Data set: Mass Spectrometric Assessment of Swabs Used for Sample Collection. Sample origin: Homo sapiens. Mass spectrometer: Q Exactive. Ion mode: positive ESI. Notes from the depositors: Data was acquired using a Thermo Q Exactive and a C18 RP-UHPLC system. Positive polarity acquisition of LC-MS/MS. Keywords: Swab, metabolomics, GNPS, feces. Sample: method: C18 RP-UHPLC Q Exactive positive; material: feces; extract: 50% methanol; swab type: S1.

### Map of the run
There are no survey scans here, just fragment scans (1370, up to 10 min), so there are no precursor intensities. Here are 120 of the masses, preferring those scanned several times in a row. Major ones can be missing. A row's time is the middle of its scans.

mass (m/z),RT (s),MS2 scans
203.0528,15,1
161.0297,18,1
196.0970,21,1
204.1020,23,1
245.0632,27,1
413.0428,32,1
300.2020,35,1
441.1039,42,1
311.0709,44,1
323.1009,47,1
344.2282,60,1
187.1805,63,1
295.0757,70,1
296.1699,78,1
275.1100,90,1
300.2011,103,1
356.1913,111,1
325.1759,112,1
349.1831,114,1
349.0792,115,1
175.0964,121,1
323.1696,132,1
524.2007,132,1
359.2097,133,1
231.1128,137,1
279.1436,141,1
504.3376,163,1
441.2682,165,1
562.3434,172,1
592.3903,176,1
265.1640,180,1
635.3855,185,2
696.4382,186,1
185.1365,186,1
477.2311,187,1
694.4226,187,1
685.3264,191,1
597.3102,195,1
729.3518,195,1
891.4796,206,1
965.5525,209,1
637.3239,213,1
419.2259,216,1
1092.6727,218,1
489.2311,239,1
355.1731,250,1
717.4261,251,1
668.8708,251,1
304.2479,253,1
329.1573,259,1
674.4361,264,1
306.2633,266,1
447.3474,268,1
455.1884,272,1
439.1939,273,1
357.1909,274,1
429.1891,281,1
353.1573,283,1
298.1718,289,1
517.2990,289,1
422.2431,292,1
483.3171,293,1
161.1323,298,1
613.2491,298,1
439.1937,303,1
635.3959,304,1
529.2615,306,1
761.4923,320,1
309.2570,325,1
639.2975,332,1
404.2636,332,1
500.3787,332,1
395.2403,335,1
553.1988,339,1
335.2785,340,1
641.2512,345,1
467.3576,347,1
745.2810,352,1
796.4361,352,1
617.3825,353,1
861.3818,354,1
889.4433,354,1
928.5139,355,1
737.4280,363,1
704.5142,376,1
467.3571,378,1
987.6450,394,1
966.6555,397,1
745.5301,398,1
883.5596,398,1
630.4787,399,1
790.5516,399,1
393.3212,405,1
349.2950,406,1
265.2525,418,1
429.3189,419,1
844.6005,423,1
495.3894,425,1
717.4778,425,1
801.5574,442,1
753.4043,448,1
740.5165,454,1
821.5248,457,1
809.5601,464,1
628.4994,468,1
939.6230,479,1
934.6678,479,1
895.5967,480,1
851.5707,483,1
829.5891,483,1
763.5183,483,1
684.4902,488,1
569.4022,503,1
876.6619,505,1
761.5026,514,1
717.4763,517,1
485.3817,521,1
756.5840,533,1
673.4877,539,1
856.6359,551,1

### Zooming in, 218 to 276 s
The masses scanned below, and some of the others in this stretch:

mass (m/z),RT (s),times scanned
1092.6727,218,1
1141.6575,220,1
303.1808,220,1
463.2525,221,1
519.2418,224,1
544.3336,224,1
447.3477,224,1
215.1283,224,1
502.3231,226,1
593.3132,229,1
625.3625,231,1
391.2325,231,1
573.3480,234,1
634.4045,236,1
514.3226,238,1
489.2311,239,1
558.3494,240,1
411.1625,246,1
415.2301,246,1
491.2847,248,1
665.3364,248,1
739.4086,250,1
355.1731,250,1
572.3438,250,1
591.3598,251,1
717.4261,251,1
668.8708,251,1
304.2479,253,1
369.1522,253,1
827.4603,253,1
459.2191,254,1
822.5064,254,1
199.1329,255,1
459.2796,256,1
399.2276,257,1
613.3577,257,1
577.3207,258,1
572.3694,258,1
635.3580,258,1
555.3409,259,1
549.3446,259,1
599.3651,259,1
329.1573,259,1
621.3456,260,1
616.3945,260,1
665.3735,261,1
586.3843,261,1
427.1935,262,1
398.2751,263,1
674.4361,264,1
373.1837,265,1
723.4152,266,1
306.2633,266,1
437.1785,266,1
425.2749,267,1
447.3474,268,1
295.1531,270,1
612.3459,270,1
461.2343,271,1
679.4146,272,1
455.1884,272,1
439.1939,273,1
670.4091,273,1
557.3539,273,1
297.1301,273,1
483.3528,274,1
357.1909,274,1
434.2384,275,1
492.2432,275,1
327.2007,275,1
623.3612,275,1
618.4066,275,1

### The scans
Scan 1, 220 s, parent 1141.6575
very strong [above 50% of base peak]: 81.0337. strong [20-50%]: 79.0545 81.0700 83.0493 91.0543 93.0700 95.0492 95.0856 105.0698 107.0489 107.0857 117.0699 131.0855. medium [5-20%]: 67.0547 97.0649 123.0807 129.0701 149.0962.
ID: [M+Na]+ of C50H102O26; best candidate, uncertain: OCCOCCOCCOCCOCCOCCOCCOCCOCCOCCOCCOCCOCCOCCOCCOCCOCCOCCOCCOCCOCCOCCOCCOCCOCCO. Another ion of the same compound would help confirm this. Confidence 0.57.
Annotated peaks:
m/z 67.0547 C5H7+
m/z 79.0545 C6H7+
m/z 81.0337 C5H5O+
m/z 81.0700 C6H9+
m/z 83.0493 C5H7O+
m/z 91.0543 C7H7+
m/z 93.0700 C7H9+
m/z 95.0492 C6H7O+
m/z 95.0856 C7H11+
m/z 97.0649 C6H9O+
m/z 105.0698 C8H9+
m/z 107.0489 C7H7O+
m/z 107.0857 C8H11+
m/z 117.0699 C9H9+
m/z 123.0807 C8H11O+
m/z 129.0701 C10H9+
m/z 131.0855 C10H11+
m/z 149.0962 C10H13O+

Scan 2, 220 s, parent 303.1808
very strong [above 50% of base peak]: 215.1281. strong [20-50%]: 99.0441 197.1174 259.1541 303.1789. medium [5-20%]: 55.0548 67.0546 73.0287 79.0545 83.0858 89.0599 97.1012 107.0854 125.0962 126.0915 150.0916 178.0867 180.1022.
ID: C15H27O6+; most likely C15H26O6 as [M+H]+. No structure assigned. A better scan would help confirm this. Confidence 0.79.
Annotated peaks:
m/z 55.0548 C4H7+
m/z 67.0546 C5H7+
m/z 73.0287 C3H5O2+
m/z 79.0545 C6H7+
m/z 83.0858 C6H11+
m/z 89.0599 C4H9O2+
m/z 97.1012 C7H13+
m/z 99.0441 C5H7O2+
m/z 107.0854 C8H11+
m/z 125.0962 C8H13O+
m/z 197.1174 C11H17O3+
m/z 215.1281 C11H19O4+ loss of C4H8O2
m/z 259.1541 C13H23O5+ loss of C2H4O
m/z 303.1789 precursor
Possible structures for C15H26O6 [M+H]+ (probability):
O=C1CCCCCCCC(=O)OCCOCCOCCO1 (in silico): 0.14
something else: 0.86

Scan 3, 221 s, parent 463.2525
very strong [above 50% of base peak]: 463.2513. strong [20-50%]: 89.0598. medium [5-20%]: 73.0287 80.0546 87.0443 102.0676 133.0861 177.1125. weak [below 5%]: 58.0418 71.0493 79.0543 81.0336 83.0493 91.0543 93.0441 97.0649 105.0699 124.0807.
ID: Small ions: 97.0649 C6H9O+, 91.0543 C7H7+, 89.0598 C4H9O2+, 87.0443 C4H7O2+, 83.0493 C5H7O+, 81.0336 C5H5O+, 79.0543 C6H7+, 73.0287 C3H5O2+, 71.0493 C4H7O+. Often a marker: 89.0598 (polyethylene glycol unit); isomers are possible. Tentative formulas, best first: C22H39O10+, score 0.39.

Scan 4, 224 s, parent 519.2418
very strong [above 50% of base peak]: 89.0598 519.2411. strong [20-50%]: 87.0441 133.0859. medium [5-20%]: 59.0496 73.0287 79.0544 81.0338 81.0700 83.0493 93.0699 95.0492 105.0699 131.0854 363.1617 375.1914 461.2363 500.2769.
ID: Small ions: 131.0854 C10H11+, 105.0699 C8H9+, 95.0492 C6H7O+, 93.0699 C7H9+, 89.0598 C4H9O2+, 87.0441 C4H7O2+, 83.0493 C5H7O+, 81.0700 C6H9+, 81.0338 C5H5O+, 79.0544 C6H7+, 73.0287 C3H5O2+, 59.0496 C3H7O+. Often a marker: 89.0598 (polyethylene glycol unit); isomers are possible.

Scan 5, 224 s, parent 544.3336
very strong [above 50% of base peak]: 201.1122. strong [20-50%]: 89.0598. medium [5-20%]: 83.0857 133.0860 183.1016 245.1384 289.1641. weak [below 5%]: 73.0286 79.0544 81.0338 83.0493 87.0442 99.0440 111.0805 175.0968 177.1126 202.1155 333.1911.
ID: [M+NH4]+ of C24H46O12; best candidate, uncertain: O=C(CCCCCCC(=O)OCCOCCOCCOCCO)OCCOCCOCCOCCO. Confidence 0.61.
Annotated peaks:
m/z 83.0857 C6H11+
m/z 89.0598 C4H9O2+
m/z 183.1016 C10H15O3+
m/z 201.1122 C10H17O4+
m/z 245.1384 C12H21O5+
m/z 289.1641 C14H25O6+
Possible structures for C24H46O12 [M+NH4]+ (probability):
O=C(CCCCCCC(=O)OCCOCCOCCOCCO)OCCOCCOCCOCCO: 0.61
something else: 0.39

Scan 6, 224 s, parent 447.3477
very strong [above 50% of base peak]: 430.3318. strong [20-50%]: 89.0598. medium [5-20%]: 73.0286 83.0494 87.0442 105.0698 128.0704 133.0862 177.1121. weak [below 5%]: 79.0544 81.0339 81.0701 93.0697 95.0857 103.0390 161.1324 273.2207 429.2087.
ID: Tentative composition C28H47O4+. The call may need more than this one scan. Much of the strong signal is not assigned to this ion.

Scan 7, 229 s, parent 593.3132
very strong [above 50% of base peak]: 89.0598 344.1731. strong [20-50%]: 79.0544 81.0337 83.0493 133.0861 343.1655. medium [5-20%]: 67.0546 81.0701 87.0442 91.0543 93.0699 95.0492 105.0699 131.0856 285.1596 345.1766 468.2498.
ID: C26H50NaO13+; most likely C26H50O13 as [M+Na]+. No structure assigned. Another ion of the same compound would help confirm this. Confidence 0.88.
Annotated peaks:
m/z 67.0546 C5H7+
m/z 79.0544 C6H7+
m/z 81.0337 C5H5O+
m/z 81.0701 C6H9+
m/z 83.0493 C5H7O+
m/z 87.0442 C4H7O2+
m/z 89.0598 C4H9O2+
m/z 91.0543 C7H7+
m/z 93.0699 C7H9+
m/z 95.0492 C6H7O+
m/z 105.0699 C8H9+
m/z 131.0856 C10H11+

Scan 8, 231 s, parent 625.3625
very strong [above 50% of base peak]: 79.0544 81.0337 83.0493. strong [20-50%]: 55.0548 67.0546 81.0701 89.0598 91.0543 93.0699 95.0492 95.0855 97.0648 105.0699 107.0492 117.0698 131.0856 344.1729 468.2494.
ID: Tentative composition C34H49N4O7+. A better scan would help confirm this. Confidence 0.69.
Annotated peaks:
m/z 55.0548 C4H7+
m/z 67.0546 C5H7+
m/z 79.0544 C6H7+
m/z 81.0337 C5H5O+
m/z 81.0701 C6H9+
m/z 83.0493 C5H7O+
m/z 91.0543 C7H7+
m/z 93.0699 C7H9+
m/z 95.0492 C6H7O+
m/z 95.0855 C7H11+
m/z 97.0648 C6H9O+
m/z 105.0699 C8H9+
m/z 107.0492 C7H7O+
m/z 117.0698 C9H9+
m/z 131.0856 C10H11+
m/z 344.1729 C19H24N2O4+•
m/z 468.2494 C26H34N3O5+

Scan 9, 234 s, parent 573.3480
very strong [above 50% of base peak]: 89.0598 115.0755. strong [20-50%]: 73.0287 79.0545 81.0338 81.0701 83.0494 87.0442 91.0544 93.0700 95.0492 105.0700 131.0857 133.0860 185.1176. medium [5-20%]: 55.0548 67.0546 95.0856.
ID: Tentative composition C26H53O13+. A better scan would help confirm this. Confidence 0.79.
Annotated peaks:
m/z 55.0548 C4H7+
m/z 67.0546 C5H7+
m/z 73.0287 C3H5O2+
m/z 79.0545 C6H7+
m/z 81.0338 C5H5O+
m/z 81.0701 C6H9+
m/z 83.0494 C5H7O+
m/z 87.0442 C4H7O2+
m/z 89.0598 C4H9O2+
m/z 91.0544 C7H7+
m/z 93.0700 C7H9+
m/z 95.0492 C6H7O+
m/z 95.0856 C7H11+
m/z 105.0700 C8H9+
m/z 115.0755 C6H11O2+
m/z 131.0857 C10H11+
m/z 185.1176 C10H17O3+
Possible structures for C26H54O14 [M+H-H2O]+ (probability):
HO-PEG13-OH, OCCOCCOCCOCCOCCOCCOCCOCCOCCOCCOCCOCCOCCO: 0.27
something else: 0.73

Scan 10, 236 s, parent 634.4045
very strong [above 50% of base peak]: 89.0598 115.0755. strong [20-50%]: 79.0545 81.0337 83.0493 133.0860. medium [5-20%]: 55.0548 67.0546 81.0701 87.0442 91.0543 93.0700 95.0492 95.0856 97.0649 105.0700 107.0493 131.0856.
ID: Small ions: 131.0856 C10H11+, 115.0755 C6H11O2+, 107.0493 C7H7O+, 105.0700 C8H9+, 97.0649 C6H9O+, 95.0856 C7H11+, 95.0492 C6H7O+, 93.0700 C7H9+, 91.0543 C7H7+, 89.0598 C4H9O2+, 87.0442 C4H7O2+, 83.0493 C5H7O+, 81.0701 C6H9+, 81.0337 C5H5O+, 79.0545 C6H7+, 67.0546 C5H7+, 55.0548 C4H7+. Often a marker: 91.0543 (benzyl or tropylium), 89.0598 (polyethylene glycol unit); isomers are possible.

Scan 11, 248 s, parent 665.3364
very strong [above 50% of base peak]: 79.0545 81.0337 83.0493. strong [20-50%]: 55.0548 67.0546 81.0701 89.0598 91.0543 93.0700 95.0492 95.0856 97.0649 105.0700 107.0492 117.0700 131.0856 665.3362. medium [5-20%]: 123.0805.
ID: Small ions: 131.0856 C10H11+, 123.0805 C8H11O+, 117.0700 C9H9+, 107.0492 C7H7O+, 105.0700 C8H9+, 97.0649 C6H9O+, 95.0856 C7H11+, 95.0492 C6H7O+, 93.0700 C7H9+, 91.0543 C7H7+, 89.0598 C4H9O2+, 83.0493 C5H7O+, 81.0701 C6H9+, 81.0337 C5H5O+, 79.0545 C6H7+, 67.0546 C5H7+, 55.0548 C4H7+. Often a marker: 91.0543 (benzyl or tropylium), 89.0598 (polyethylene glycol unit); isomers are possible. Tentative formulas, best first: C31H53O15+, score 0.48.

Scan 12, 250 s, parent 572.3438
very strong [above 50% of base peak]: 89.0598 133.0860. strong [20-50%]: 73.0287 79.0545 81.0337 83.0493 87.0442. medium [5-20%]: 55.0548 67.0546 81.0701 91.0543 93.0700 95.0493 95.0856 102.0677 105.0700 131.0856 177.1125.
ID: Tentative formulas, best first: C29H50NO10+, score 0.55. If C29H50NO10+: fragment formulas: 131.0856 C10H11+, 105.0700 C8H9+, 95.0856 C7H11+, 95.0493 C6H7O+, 93.0700 C7H9+, 91.0543 C7H7+, 89.0598 C4H9O2+, 87.0442 C4H7O2+, 83.0493 C5H7O+, 81.0701 C6H9+, 81.0337 C5H5O+, 79.0545 C6H7+, 73.0287 C3H5O2+, 67.0546 C5H7+, 55.0548 C4H7+.

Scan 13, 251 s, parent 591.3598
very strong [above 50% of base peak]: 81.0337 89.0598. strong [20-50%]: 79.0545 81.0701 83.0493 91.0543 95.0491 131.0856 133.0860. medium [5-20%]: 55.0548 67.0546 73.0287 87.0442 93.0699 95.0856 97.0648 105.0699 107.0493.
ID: Tentatively HO-PEG13-OH, OCCOCCOCCOCCOCCOCCOCCOCCOCCOCCOCCOCCOCCO or a related isomer (C26H54O14, [M+H]+). Confidence 0.51.
Annotated peaks:
m/z 55.0548 C4H7+
m/z 67.0546 C5H7+
m/z 73.0287 C3H5O2+
m/z 79.0545 C6H7+
m/z 81.0337 C5H5O+
m/z 81.0701 C6H9+
m/z 83.0493 C5H7O+
m/z 87.0442 C4H7O2+
m/z 89.0598 C4H9O2+
m/z 91.0543 C7H7+
m/z 93.0699 C7H9+
m/z 95.0491 C6H7O+
m/z 95.0856 C7H11+
m/z 97.0648 C6H9O+
m/z 105.0699 C8H9+
m/z 107.0493 C7H7O+
m/z 131.0856 C10H11+
Possible structures for C26H54O14 [M+H]+ (probability):
HO-PEG13-OH, OCCOCCOCCOCCOCCOCCOCCOCCOCCOCCOCCOCCOCCO: 0.18
something else: 0.82

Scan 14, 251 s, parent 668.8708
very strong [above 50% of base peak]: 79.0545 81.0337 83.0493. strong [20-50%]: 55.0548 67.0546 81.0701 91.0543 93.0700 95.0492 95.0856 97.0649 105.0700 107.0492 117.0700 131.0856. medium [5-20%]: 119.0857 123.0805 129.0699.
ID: Small ions: 131.0856 C10H11+, 129.0699 C10H9+, 123.0805 C8H11O+, 119.0857 C9H11+, 117.0700 C9H9+, 107.0492 C7H7O+, 105.0700 C8H9+, 97.0649 C6H9O+, 95.0856 C7H11+, 95.0492 C6H7O+, 93.0700 C7H9+, 91.0543 C7H7+, 83.0493 C5H7O+, 81.0701 C6H9+, 81.0337 C5H5O+, 79.0545 C6H7+, 67.0546 C5H7+, 55.0548 C4H7+. Often a marker: 91.0543 (benzyl or tropylium); isomers are possible.

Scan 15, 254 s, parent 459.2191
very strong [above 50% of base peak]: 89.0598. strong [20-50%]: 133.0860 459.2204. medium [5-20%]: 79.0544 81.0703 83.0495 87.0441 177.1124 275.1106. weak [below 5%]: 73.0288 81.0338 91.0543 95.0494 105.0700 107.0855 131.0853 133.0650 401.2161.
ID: Tentative composition C20H36NaO10+. Another ion of the same compound would help confirm this. Confidence 0.72.
Annotated peaks:
m/z 79.0544 C6H7+
m/z 81.0703 C6H9+
m/z 83.0495 C5H7O+
m/z 87.0441 C4H7O2+
m/z 89.0598 C4H9O2+
m/z 131.0853 C10H11+
m/z 275.1106 C10H20NaO7+
m/z 459.2204 precursor

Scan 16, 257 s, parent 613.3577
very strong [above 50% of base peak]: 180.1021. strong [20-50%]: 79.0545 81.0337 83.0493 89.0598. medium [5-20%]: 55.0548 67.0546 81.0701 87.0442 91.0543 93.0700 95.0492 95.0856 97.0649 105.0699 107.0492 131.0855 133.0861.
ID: Small ions: 131.0855 C10H11+, 107.0492 C7H7O+, 105.0699 C8H9+, 97.0649 C6H9O+, 95.0856 C7H11+, 95.0492 C6H7O+, 93.0700 C7H9+, 91.0543 C7H7+, 89.0598 C4H9O2+, 87.0442 C4H7O2+, 83.0493 C5H7O+, 81.0701 C6H9+, 81.0337 C5H5O+, 79.0545 C6H7+, 67.0546 C5H7+, 55.0548 C4H7+. Often a marker: 89.0598 (polyethylene glycol unit); isomers are possible.

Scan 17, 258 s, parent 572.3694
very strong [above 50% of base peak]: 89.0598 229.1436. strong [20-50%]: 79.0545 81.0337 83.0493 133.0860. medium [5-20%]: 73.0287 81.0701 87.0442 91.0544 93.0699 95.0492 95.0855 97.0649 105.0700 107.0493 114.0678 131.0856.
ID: Small ions: 131.0856 C10H11+, 107.0493 C7H7O+, 105.0700 C8H9+, 97.0649 C6H9O+, 95.0855 C7H11+, 95.0492 C6H7O+, 93.0699 C7H9+, 91.0544 C7H7+, 89.0598 C4H9O2+, 87.0442 C4H7O2+, 83.0493 C5H7O+, 81.0701 C6H9+, 81.0337 C5H5O+, 79.0545 C6H7+, 73.0287 C3H5O2+. Often a marker: 89.0598 (polyethylene glycol unit); isomers are possible. Tentative formulas, best first: C30H55NO7P+, score 0.14.

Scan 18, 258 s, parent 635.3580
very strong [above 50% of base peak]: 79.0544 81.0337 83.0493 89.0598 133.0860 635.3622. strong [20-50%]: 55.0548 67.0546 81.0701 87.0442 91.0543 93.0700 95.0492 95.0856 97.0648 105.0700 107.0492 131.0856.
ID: Tentative formulas, best first: C38H51O8+, score 0.78. If right, neutral C38H50O8, [M+H]+. If C38H51O8+: assigned product ions: 131.0856 C10H11+, 107.0492 C7H7O+, 105.0700 C8H9+, 97.0648 C6H9O+, 95.0856 C7H11+, 95.0492 C6H7O+, 93.0700 C7H9+, 91.0543 C7H7+, 87.0442 C4H7O2+, 83.0493 C5H7O+, 81.0701 C6H9+, 81.0337 C5H5O+, 79.0544 C6H7+, 67.0546 C5H7+, 55.0548 C4H7+.

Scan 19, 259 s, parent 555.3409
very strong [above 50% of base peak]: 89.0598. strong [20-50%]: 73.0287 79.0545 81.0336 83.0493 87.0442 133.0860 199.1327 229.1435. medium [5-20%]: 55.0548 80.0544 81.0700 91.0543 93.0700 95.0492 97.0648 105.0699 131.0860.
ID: Small ions: 131.0860 C10H11+, 105.0699 C8H9+, 97.0648 C6H9O+, 95.0492 C6H7O+, 93.0700 C7H9+, 91.0543 C7H7+, 89.0598 C4H9O2+, 87.0442 C4H7O2+, 83.0493 C5H7O+, 81.0700 C6H9+, 81.0336 C5H5O+, 79.0545 C6H7+, 73.0287 C3H5O2+, 55.0548 C4H7+. Often a marker: 91.0543 (benzyl or tropylium), 89.0598 (polyethylene glycol unit); isomers are possible.

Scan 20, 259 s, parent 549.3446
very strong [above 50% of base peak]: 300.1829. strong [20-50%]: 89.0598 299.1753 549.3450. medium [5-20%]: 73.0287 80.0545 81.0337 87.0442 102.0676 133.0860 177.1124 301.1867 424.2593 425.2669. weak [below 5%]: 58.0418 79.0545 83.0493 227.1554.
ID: Small ions: 89.0598 C4H9O2+, 87.0442 C4H7O2+, 81.0337 C5H5O+, 73.0287 C3H5O2+. Often a marker: 89.0598 (polyethylene glycol unit); isomers are possible.

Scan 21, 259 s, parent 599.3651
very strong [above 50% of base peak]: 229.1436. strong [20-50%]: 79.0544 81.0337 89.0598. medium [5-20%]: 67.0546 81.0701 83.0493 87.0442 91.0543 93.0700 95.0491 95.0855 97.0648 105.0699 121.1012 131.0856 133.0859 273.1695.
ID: Tentative composition C28H55O13+. Another ion of the same compound would help confirm this. Confidence 0.72.
Annotated peaks:
m/z 67.0546 C5H7+
m/z 79.0544 C6H7+
m/z 81.0337 C5H5O+
m/z 81.0701 C6H9+
m/z 83.0493 C5H7O+
m/z 87.0442 C4H7O2+
m/z 89.0598 C4H9O2+
m/z 91.0543 C7H7+
m/z 93.0700 C7H9+
m/z 95.0491 C6H7O+
m/z 95.0855 C7H11+
m/z 97.0648 C6H9O+
m/z 105.0699 C8H9+
m/z 121.1012 C9H13+
m/z 131.0856 C10H11+
m/z 229.1436 C12H21O4+
m/z 273.1695 C14H25O5+

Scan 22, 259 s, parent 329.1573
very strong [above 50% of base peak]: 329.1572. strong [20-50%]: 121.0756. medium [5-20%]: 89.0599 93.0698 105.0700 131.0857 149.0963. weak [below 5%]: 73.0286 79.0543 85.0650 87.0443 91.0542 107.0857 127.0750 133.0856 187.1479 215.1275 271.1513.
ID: Tentative composition C14H26NaO7+. The call may need more than this one scan. Confidence 0.50.
Annotated peaks:
m/z 73.0286 C3H5O2+
m/z 79.0543 C6H7+
m/z 85.0650 C5H9O+
m/z 87.0443 C4H7O2+
m/z 89.0599 C4H9O2+
m/z 91.0542 C7H7+
m/z 93.0698 C7H9+
m/z 105.0700 C8H9+
m/z 107.0857 C8H11+
m/z 127.0750 C7H11O2+
m/z 131.0857 C10H11+
m/z 149.0963 C10H13O+
m/z 215.1275 C11H19O4+
m/z 271.1513 C12H24NaO5+ loss of C2H2O2
m/z 329.1572 precursor

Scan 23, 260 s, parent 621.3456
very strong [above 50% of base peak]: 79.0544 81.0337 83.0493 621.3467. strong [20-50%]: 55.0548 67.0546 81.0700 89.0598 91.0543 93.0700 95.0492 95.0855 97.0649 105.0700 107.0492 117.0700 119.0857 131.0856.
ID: C28H54NaO13+; most likely C28H54O13 as [M+Na]+. No structure assigned. Another ion of the same compound would help confirm this. Confidence 0.71.
Annotated peaks:
m/z 55.0548 C4H7+
m/z 67.0546 C5H7+
m/z 79.0544 C6H7+
m/z 81.0337 C5H5O+
m/z 81.0700 C6H9+
m/z 83.0493 C5H7O+
m/z 89.0598 C4H9O2+
m/z 91.0543 C7H7+
m/z 93.0700 C7H9+
m/z 95.0492 C6H7O+
m/z 95.0855 C7H11+
m/z 97.0649 C6H9O+
m/z 105.0700 C8H9+
m/z 107.0492 C7H7O+
m/z 117.0700 C9H9+
m/z 119.0857 C9H11+
m/z 131.0856 C10H11+
m/z 621.3467 precursor

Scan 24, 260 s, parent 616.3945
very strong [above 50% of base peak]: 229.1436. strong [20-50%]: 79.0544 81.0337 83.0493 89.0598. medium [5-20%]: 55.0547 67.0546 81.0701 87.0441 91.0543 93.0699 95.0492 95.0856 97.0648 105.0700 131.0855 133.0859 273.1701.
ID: Small ions: 131.0855 C10H11+, 105.0700 C8H9+, 97.0648 C6H9O+, 95.0856 C7H11+, 95.0492 C6H7O+, 93.0699 C7H9+, 91.0543 C7H7+, 89.0598 C4H9O2+, 87.0441 C4H7O2+, 83.0493 C5H7O+, 81.0701 C6H9+, 81.0337 C5H5O+, 79.0544 C6H7+, 67.0546 C5H7+, 55.0547 C4H7+. Often a marker: 89.0598 (polyethylene glycol unit); isomers are possible. Tentative formulas, best first: C30H60NNaO8P+, score 0.26.

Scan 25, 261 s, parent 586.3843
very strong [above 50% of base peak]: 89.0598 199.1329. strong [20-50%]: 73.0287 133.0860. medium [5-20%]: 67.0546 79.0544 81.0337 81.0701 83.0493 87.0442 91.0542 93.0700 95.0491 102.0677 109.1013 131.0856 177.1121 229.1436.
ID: Small ions: 131.0856 C10H11+, 109.1013 C8H13+, 95.0491 C6H7O+, 93.0700 C7H9+, 91.0542 C7H7+, 89.0598 C4H9O2+, 87.0442 C4H7O2+, 83.0493 C5H7O+, 81.0701 C6H9+, 81.0337 C5H5O+, 79.0544 C6H7+, 73.0287 C3H5O2+, 67.0546 C5H7+. Often a marker: 89.0598 (polyethylene glycol unit); isomers are possible.

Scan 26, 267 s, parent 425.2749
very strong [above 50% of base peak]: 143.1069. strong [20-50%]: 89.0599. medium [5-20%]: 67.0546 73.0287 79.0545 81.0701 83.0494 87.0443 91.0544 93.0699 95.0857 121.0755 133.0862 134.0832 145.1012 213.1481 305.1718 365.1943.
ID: [M+H]+ of C20H40O9; best candidate, uncertain: CCCCCC(=O)OCCOCCOCCOCCOCCOCCOCCO. Confidence 0.56.
Annotated peaks:
m/z 67.0546 C5H7+
m/z 73.0287 C3H5O2+
m/z 79.0545 C6H7+
m/z 81.0701 C6H9+
m/z 83.0494 C5H7O+
m/z 87.0443 C4H7O2+
m/z 89.0599 C4H9O2+
m/z 91.0544 C7H7+
m/z 93.0699 C7H9+
m/z 95.0857 C7H11+
m/z 143.1069 C8H15O2+
m/z 145.1012 C11H13+
m/z 213.1481 C12H21O3+
Possible structures for C20H40O9 [M+H]+ (probability):
CCCCCC(=O)OCCOCCOCCOCCOCCOCCOCCO: 0.56
something else: 0.44

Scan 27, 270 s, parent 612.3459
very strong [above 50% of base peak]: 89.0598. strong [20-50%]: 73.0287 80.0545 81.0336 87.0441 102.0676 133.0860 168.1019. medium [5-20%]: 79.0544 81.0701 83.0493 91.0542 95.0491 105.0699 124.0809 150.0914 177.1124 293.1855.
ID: Small ions: 150.0914 C9H12NO+, 105.0699 C8H9+, 95.0491 C6H7O+, 91.0542 C7H7+, 89.0598 C4H9O2+, 87.0441 C4H7O2+, 83.0493 C5H7O+, 81.0701 C6H9+, 81.0336 C5H5O+, 79.0544 C6H7+, 73.0287 C3H5O2+. Often a marker: 89.0598 (polyethylene glycol unit); isomers are possible.

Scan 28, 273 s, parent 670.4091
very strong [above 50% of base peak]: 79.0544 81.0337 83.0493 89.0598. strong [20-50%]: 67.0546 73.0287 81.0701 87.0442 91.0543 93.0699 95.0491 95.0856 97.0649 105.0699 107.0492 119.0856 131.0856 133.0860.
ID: Small ions: 131.0856 C10H11+, 119.0856 C9H11+, 107.0492 C7H7O+, 105.0699 C8H9+, 97.0649 C6H9O+, 95.0856 C7H11+, 95.0491 C6H7O+, 93.0699 C7H9+, 91.0543 C7H7+, 89.0598 C4H9O2+, 87.0442 C4H7O2+, 83.0493 C5H7O+, 81.0701 C6H9+, 81.0337 C5H5O+, 79.0544 C6H7+, 73.0287 C3H5O2+, 67.0546 C5H7+. Often a marker: 91.0543 (benzyl or tropylium), 89.0598 (polyethylene glycol unit); isomers are possible. Tentative formulas, best first: C35H61NO9P+, score 0.32.

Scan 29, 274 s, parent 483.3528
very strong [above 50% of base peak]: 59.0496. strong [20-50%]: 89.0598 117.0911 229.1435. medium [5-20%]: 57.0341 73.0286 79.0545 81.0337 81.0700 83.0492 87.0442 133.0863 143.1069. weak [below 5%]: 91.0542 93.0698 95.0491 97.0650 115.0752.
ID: [M+H]+ of C24H50O9; probably PPG (8), CC(O)COC(C)COC(C)COC(C)COC(C)COC(C)COC(C)COC(C)CO or a near isomer. Confidence 0.71.
Annotated peaks:
m/z 57.0341 C3H5O+
m/z 59.0496 C3H7O+
m/z 73.0286 C3H5O2+
m/z 79.0545 C6H7+
m/z 81.0337 C5H5O+
m/z 81.0700 C6H9+
m/z 83.0492 C5H7O+
m/z 87.0442 C4H7O2+
m/z 89.0598 C4H9O2+
m/z 91.0542 C7H7+
m/z 93.0698 C7H9+
m/z 95.0491 C6H7O+
m/z 97.0650 C6H9O+
m/z 115.0752 C6H11O2+
m/z 117.0911 C6H13O2+
m/z 143.1069 C8H15O2+
m/z 229.1435 C12H21O4+
Possible structures for C24H50O9 [M+H]+ (probability):
PPG (8), CC(O)COC(C)COC(C)COC(C)COC(C)COC(C)COC(C)COC(C)CO: 0.43
CC(O)COC(C)COC(C)COC(C)COCC(C)OCC(C)OCC(C)OCC(C)O: 0.05
OCCCOCCCOCCCOCCCOCCCOCCCOCCCOCCCO: 0.04
CC(O)COCC(C)OC(C)(C)OC(C)COCC(C)OC(C)(C)OC(C)COCC(C)O: 0.03
something else: 0.45

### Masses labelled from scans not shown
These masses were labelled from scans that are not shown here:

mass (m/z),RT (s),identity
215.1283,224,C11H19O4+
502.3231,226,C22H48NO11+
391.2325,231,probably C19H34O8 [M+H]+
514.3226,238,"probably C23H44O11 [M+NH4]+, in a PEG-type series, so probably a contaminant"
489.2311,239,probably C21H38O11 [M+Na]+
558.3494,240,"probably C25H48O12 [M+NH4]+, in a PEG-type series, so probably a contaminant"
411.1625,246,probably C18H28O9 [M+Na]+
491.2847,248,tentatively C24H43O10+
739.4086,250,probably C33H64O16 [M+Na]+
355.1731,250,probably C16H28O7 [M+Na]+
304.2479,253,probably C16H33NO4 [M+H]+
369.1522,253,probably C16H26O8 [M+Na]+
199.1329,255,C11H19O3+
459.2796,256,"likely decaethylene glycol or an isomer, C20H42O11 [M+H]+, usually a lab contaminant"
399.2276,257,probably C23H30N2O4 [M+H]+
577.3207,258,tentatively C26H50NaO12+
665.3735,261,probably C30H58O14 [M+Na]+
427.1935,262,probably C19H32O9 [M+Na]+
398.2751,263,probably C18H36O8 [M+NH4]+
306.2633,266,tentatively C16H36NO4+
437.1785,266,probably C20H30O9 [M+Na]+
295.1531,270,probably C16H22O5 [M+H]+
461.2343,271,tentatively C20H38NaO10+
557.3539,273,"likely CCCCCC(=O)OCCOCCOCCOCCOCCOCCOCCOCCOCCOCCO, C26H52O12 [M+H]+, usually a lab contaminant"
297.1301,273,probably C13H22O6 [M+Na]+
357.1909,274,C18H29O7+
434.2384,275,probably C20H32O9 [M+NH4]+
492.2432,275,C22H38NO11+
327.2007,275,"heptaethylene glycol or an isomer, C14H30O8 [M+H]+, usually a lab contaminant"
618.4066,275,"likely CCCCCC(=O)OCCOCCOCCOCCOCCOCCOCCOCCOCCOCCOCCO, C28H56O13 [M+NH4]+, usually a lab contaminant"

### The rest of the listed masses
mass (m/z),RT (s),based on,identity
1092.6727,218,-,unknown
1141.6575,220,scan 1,"tentatively OCCOCCOCCOCCOCCOCCOCCOCCOCCOCCOCCOCCOCCOCCOCCOCCOCCOCCOCCOCCOCCOCCOCCOCCOCCO, C50H102O26 [M+Na]+, usually a lab contaminant"
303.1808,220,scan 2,probably C15H26O6 [M+H]+
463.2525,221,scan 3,unknown
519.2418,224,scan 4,unknown
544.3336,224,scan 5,"tentatively O=C(CCCCCCC(=O)OCCOCCOCCOCCO)OCCOCCOCCOCCO, C24H46O12 [M+NH4]+, usually a lab contaminant"
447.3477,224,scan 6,tentatively C28H47O4+ (the spectrum may be mixed)
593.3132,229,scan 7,probably C26H50O13 [M+Na]+
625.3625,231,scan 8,tentatively C34H49N4O7+
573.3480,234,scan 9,tentatively C26H53O13+
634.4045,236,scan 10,unknown
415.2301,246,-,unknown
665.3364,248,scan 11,unknown
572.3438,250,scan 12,unknown
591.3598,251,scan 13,"tentatively HO-PEG13-OH or an isomer, C26H54O14 [M+H]+, usually a lab contaminant"
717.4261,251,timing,probably [M+H]+ of the molecule that gives 739.4086 (C33H64O16)
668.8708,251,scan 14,unknown
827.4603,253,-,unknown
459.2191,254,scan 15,tentatively C20H36NaO10+
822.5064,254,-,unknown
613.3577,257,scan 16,unknown
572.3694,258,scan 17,unknown
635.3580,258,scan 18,unknown
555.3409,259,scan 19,unknown
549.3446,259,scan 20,unknown
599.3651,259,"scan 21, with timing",probably [M+H]+ of the molecule that gives 621.3456 (C28H54O13)
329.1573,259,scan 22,tentatively C14H26NaO7+
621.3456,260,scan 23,probably C28H54O13 [M+Na]+
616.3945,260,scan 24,unknown
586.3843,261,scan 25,unknown
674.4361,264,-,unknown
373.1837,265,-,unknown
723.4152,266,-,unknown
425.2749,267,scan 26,"tentatively CCCCCC(=O)OCCOCCOCCOCCOCCOCCOCCO, C20H40O9 [M+H]+, usually a lab contaminant"
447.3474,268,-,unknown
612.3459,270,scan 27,unknown
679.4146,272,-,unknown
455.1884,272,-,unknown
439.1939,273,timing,probably [M+Na]+ of the molecule that gives 434.2384 (C20H32O9)
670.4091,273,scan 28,unknown
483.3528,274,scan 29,"likely PPG (8) or an isomer, C24H50O9 [M+H]+, usually a lab contaminant"
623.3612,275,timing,"probably [M+Na]+ of the molecule that gives 618.4066 (likely CCCCCC(=O)OCCOCCOCCOCCOCCOCCOCCOCCOCCOCCOCCO), usually a lab contaminant"

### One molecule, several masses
- At 250 s, 2 masses probably come from one molecule, C33H64O16: 739.4086 [M+Na]+ and 717.4261 [M+H]+.
- At 260 s, 2 masses probably come from one molecule, C28H54O13: 621.3456 [M+Na]+ and 599.3651 [M+H]+.
- At 275 s, 2 masses probably come from one molecule, C20H32O9: 434.2384 [M+NH4]+ and 439.1939 [M+Na]+.
- At 275 s, 2 masses probably come from one molecule, likely CCCCCC(=O)OCCOCCOCCOCCOCCOCCOCCOCCOCCOCCOCCO (C28H56O13), usually a lab contaminant: 618.4066 [M+NH4]+ and 623.3612 [M+Na]+.